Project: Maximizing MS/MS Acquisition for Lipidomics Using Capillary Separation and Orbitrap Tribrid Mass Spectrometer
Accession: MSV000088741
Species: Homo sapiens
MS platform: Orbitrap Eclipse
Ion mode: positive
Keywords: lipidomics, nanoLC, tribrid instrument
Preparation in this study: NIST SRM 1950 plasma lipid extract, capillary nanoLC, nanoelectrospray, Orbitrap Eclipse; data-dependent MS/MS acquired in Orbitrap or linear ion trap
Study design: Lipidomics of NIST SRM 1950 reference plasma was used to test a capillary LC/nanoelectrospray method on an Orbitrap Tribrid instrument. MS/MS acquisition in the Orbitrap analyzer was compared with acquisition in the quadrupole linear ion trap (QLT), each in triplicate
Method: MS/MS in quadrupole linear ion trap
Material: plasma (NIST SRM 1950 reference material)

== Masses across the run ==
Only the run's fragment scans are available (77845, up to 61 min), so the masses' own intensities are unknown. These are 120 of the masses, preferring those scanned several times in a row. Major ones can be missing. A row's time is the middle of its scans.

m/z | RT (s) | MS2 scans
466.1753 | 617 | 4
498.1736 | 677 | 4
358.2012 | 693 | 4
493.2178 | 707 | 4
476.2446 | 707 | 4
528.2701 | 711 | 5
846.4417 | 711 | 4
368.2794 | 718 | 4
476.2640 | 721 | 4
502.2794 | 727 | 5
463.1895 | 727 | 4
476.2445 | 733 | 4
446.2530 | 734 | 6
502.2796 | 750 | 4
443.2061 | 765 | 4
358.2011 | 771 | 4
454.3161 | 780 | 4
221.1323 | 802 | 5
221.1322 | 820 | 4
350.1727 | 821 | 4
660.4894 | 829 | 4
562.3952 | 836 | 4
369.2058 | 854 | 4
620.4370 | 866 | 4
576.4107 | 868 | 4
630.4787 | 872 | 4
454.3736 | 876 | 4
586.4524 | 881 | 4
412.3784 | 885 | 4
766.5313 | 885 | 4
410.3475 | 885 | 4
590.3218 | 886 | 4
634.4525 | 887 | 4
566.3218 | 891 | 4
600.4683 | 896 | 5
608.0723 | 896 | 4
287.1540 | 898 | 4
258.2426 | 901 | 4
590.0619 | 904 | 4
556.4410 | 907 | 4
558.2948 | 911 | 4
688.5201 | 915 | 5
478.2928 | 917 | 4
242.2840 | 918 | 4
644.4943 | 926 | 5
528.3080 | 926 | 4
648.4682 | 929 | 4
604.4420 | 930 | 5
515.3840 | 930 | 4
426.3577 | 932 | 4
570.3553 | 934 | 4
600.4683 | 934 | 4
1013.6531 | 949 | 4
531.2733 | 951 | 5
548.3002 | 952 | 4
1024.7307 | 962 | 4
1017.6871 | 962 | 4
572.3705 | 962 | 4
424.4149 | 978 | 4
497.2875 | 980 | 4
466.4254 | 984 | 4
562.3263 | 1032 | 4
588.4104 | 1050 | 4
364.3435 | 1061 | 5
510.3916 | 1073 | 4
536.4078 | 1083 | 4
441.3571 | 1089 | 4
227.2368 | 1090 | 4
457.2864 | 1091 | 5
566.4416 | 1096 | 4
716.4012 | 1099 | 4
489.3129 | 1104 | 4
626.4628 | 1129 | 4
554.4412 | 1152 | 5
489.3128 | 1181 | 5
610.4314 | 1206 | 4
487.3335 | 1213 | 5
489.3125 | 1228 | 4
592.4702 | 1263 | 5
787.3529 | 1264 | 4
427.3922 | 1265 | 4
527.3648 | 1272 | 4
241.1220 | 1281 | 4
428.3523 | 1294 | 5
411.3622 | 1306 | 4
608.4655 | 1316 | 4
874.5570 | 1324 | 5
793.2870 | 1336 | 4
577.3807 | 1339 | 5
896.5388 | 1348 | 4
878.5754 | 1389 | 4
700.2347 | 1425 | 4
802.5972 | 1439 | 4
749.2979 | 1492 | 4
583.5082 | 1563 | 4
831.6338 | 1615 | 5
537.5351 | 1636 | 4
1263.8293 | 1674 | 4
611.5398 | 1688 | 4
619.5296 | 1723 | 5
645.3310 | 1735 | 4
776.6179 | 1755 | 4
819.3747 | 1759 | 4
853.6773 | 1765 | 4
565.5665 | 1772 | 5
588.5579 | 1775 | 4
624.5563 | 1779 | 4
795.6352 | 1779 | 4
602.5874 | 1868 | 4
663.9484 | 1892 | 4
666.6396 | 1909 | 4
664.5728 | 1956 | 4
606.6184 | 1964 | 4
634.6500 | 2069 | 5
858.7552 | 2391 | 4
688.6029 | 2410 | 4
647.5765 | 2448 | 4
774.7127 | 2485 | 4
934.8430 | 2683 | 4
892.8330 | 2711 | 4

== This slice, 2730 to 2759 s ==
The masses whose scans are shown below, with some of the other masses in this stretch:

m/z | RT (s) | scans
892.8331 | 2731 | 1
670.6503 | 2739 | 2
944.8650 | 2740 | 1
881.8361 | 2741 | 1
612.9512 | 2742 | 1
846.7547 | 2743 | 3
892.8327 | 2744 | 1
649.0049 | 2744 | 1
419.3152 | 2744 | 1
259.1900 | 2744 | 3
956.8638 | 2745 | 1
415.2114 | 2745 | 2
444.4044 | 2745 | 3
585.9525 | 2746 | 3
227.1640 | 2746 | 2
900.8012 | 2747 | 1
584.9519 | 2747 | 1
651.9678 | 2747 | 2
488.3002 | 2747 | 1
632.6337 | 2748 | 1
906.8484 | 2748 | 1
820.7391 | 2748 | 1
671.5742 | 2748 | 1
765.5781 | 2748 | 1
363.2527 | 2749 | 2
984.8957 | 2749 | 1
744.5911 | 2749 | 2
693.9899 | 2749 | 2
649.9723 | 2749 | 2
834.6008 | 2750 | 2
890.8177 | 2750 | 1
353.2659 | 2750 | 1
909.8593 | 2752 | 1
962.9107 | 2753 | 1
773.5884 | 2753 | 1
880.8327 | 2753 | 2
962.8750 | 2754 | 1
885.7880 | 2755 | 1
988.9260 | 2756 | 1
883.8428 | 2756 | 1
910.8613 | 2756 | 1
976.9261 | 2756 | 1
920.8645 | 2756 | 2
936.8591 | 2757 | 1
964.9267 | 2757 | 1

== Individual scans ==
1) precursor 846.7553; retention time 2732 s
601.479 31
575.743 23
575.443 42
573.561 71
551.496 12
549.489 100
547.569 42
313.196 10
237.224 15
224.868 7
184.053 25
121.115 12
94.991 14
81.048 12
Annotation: Composition C53H100NO6+; not identified further.

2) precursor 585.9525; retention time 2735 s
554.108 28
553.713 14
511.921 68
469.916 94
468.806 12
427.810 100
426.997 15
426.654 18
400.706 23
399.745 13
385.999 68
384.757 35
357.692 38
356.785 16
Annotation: Reads as inorganic or metal-containing ion. (p = 0.65)

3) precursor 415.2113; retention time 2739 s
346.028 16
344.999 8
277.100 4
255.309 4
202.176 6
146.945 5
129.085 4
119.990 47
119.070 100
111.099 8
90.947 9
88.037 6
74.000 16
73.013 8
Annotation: Tentative composition C24H31O6+. (p = 0.56).
Peaks:
- 119.070 C5H11O3+

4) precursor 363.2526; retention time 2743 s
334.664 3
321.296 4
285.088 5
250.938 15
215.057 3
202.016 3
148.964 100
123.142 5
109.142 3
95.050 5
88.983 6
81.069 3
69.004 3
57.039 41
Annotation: Tentative composition C22H35O4+. Some main peaks are unassigned, so the spectrum may be mixed.

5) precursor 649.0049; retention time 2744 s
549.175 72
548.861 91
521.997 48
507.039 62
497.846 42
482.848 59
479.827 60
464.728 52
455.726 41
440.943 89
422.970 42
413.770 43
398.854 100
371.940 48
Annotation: Reads as inorganic or metal-containing ion. (p = 0.65)

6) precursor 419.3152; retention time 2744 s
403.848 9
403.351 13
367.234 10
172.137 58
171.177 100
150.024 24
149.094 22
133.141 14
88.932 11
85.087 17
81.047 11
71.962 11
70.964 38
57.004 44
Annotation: Tentative composition C26H43O4+. Some main peaks are unassigned, so the spectrum may be mixed.

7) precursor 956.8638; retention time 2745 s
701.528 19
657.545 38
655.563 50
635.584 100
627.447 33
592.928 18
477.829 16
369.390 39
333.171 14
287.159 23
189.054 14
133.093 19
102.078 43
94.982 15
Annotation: Composition C61H114NO6+; not identified further.

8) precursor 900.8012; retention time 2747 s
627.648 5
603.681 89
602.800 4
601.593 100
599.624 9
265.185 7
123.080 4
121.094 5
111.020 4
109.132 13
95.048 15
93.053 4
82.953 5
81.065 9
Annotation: Composition C57H106NO6+; not identified further.

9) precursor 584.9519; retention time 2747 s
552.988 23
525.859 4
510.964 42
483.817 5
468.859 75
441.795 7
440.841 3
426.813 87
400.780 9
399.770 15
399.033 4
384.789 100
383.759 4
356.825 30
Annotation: Reads as inorganic or metal-containing ion. (p = 0.65)

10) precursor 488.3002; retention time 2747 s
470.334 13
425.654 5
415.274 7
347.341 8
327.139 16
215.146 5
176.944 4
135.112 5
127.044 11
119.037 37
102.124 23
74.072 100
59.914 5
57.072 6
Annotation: Tentative composition C28H42NO6+. (p = 0.66).
Peaks:
- 119.037 C7H5NO+•

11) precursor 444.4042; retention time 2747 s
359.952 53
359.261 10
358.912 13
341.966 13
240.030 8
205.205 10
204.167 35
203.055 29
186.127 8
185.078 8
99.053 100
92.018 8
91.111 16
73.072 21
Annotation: Composition C26H54NO4+; not identified further. This scan alone may not settle the call. Some main peaks are unassigned, so the spectrum may be mixed.

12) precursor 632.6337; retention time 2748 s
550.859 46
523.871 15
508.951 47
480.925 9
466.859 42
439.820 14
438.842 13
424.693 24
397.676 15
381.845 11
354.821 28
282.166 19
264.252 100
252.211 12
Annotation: Reads as inorganic or metal-containing ion. (p = 0.65)

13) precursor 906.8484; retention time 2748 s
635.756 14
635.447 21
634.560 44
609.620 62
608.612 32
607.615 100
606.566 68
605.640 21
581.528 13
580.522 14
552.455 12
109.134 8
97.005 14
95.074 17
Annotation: Tentative composition C57H112NO6+.

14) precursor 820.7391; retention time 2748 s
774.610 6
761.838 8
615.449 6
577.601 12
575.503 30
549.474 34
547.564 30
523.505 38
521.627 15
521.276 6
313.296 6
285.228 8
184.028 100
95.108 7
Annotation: Tentative composition C51H98NO6+.

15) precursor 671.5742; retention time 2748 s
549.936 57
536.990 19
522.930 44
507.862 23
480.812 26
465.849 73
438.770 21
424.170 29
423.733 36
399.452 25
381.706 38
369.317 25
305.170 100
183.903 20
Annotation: Reads as inorganic or metal-containing ion. (p = 0.65)

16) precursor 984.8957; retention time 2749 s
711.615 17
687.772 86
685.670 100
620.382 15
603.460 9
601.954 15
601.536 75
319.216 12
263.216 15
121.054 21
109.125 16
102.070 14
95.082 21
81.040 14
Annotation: Tentative composition C63H118NO6+.

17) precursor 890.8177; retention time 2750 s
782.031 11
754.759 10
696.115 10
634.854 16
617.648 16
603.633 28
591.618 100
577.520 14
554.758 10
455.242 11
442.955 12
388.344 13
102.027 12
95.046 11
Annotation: Tentative composition C56H108NO6+.

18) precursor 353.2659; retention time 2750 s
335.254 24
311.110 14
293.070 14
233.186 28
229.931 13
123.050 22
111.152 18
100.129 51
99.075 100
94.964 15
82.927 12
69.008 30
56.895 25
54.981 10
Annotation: Mass differences fit H2O to 335.254.

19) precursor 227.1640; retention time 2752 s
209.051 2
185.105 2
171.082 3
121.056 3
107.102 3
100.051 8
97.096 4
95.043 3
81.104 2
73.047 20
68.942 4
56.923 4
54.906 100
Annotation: Tentative composition C13H23O3+. The call may need more than this one scan. Some main peaks are unassigned, so the spectrum may be mixed.

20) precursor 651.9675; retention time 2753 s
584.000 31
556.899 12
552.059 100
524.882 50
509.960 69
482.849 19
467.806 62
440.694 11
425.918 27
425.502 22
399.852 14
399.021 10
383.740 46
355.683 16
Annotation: Reads as inorganic or metal-containing ion. (p = 0.65)

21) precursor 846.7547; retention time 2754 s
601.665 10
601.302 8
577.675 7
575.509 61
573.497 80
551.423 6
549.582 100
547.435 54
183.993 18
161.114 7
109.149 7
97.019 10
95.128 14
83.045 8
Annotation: Composition C53H100NO6+; not identified further. (p = 0.93). Class: Glycerolipids.
Peaks:
- 547.435 C34H59O5+
- 601.665 C43H85+

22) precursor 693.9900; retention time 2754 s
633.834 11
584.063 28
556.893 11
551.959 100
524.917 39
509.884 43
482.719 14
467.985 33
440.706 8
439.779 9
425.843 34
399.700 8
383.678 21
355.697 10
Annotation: Reads as inorganic or metal-containing ion. (p = 0.65)

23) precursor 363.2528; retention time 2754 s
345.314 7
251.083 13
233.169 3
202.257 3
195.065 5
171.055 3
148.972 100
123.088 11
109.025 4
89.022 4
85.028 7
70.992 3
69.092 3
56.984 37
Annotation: Tentative composition C22H35O4+. Some main peaks are unassigned, so the spectrum may be mixed.

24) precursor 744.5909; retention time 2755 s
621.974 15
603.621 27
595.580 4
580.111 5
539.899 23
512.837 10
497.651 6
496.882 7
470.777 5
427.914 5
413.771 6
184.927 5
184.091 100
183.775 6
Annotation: Tentative composition C42H83NO7P+. This scan alone may not settle the call. Some main peaks are unassigned, so the spectrum may be mixed.

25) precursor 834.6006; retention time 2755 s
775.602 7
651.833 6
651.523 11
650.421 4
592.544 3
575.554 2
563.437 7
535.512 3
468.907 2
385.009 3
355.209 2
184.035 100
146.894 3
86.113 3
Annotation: Tentative composition C48H85NO8P+. This scan alone may not settle the call.

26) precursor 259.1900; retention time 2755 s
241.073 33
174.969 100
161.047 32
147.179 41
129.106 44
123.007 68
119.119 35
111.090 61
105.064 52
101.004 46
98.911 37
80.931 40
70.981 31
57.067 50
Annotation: Unassigned.

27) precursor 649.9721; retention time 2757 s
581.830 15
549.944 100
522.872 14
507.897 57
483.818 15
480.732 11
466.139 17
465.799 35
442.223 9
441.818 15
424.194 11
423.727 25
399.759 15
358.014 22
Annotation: Reads as inorganic or metal-containing ion. (p = 0.65)

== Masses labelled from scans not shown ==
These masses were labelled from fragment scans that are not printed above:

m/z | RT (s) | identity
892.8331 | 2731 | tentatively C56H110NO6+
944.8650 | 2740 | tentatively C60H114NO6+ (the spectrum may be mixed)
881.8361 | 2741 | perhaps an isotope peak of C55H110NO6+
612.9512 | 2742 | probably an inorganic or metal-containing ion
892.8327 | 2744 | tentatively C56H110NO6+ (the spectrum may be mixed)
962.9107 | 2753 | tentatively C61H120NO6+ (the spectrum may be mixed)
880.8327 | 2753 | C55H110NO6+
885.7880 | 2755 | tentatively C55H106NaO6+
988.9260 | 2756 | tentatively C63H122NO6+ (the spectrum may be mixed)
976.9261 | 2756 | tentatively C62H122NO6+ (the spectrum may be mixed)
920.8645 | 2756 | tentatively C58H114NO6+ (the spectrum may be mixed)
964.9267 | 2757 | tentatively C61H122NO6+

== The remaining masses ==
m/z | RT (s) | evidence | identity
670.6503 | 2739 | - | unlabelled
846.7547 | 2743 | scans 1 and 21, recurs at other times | probably C53H100NO6+ (perhaps background, or a peak's tail)
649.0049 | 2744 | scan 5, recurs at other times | probably an inorganic or metal-containing ion (perhaps background, or a peak's tail)
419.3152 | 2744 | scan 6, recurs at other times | tentatively C26H43O4+ (the spectrum may be mixed) (perhaps background, or a peak's tail)
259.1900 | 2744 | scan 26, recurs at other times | unlabelled (perhaps background, or a peak's tail)
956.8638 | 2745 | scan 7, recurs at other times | probably C61H114NO6+ (perhaps background, or a peak's tail)
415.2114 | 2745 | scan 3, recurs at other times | tentatively C24H31O6+ (perhaps background, or a peak's tail)
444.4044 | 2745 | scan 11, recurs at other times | probably C26H54NO4+ (the spectrum may be mixed) (perhaps background, or a peak's tail)
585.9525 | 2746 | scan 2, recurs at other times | probably an inorganic or metal-containing ion (perhaps background, or a peak's tail)
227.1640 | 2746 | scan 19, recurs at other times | tentatively C13H23O3+ (the spectrum may be mixed) (perhaps background, or a peak's tail)
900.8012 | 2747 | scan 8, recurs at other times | probably C57H106NO6+ (perhaps background, or a peak's tail)
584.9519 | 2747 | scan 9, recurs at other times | probably an inorganic or metal-containing ion (perhaps background, or a peak's tail)
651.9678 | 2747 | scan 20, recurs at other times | probably an inorganic or metal-containing ion (perhaps background, or a peak's tail)
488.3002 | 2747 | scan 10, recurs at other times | tentatively C28H42NO6+ (perhaps background, or a peak's tail)
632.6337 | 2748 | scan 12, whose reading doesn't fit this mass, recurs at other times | unlabelled (perhaps background, or a peak's tail)
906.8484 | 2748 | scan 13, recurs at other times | tentatively C57H112NO6+ (perhaps background, or a peak's tail)
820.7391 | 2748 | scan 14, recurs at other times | tentatively C51H98NO6+ (perhaps background, or a peak's tail)
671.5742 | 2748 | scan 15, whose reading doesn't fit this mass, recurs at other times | unlabelled (perhaps background, or a peak's tail)
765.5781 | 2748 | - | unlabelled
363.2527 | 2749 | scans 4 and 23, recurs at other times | tentatively C22H35O4+ (the spectrum may be mixed) (perhaps background, or a peak's tail)
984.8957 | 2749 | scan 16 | tentatively C63H118NO6+
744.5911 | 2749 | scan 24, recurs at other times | tentatively C42H83NO7P+ (the spectrum may be mixed) (perhaps background, or a peak's tail)
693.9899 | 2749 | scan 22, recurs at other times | probably an inorganic or metal-containing ion (perhaps background, or a peak's tail)
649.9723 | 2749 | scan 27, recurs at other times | probably an inorganic or metal-containing ion (perhaps background, or a peak's tail)
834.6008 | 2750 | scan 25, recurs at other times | tentatively C48H85NO8P+ (perhaps background, or a peak's tail)
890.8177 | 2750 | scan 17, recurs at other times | tentatively C56H108NO6+ (perhaps background, or a peak's tail)
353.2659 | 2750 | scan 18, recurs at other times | unlabelled (perhaps background, or a peak's tail)
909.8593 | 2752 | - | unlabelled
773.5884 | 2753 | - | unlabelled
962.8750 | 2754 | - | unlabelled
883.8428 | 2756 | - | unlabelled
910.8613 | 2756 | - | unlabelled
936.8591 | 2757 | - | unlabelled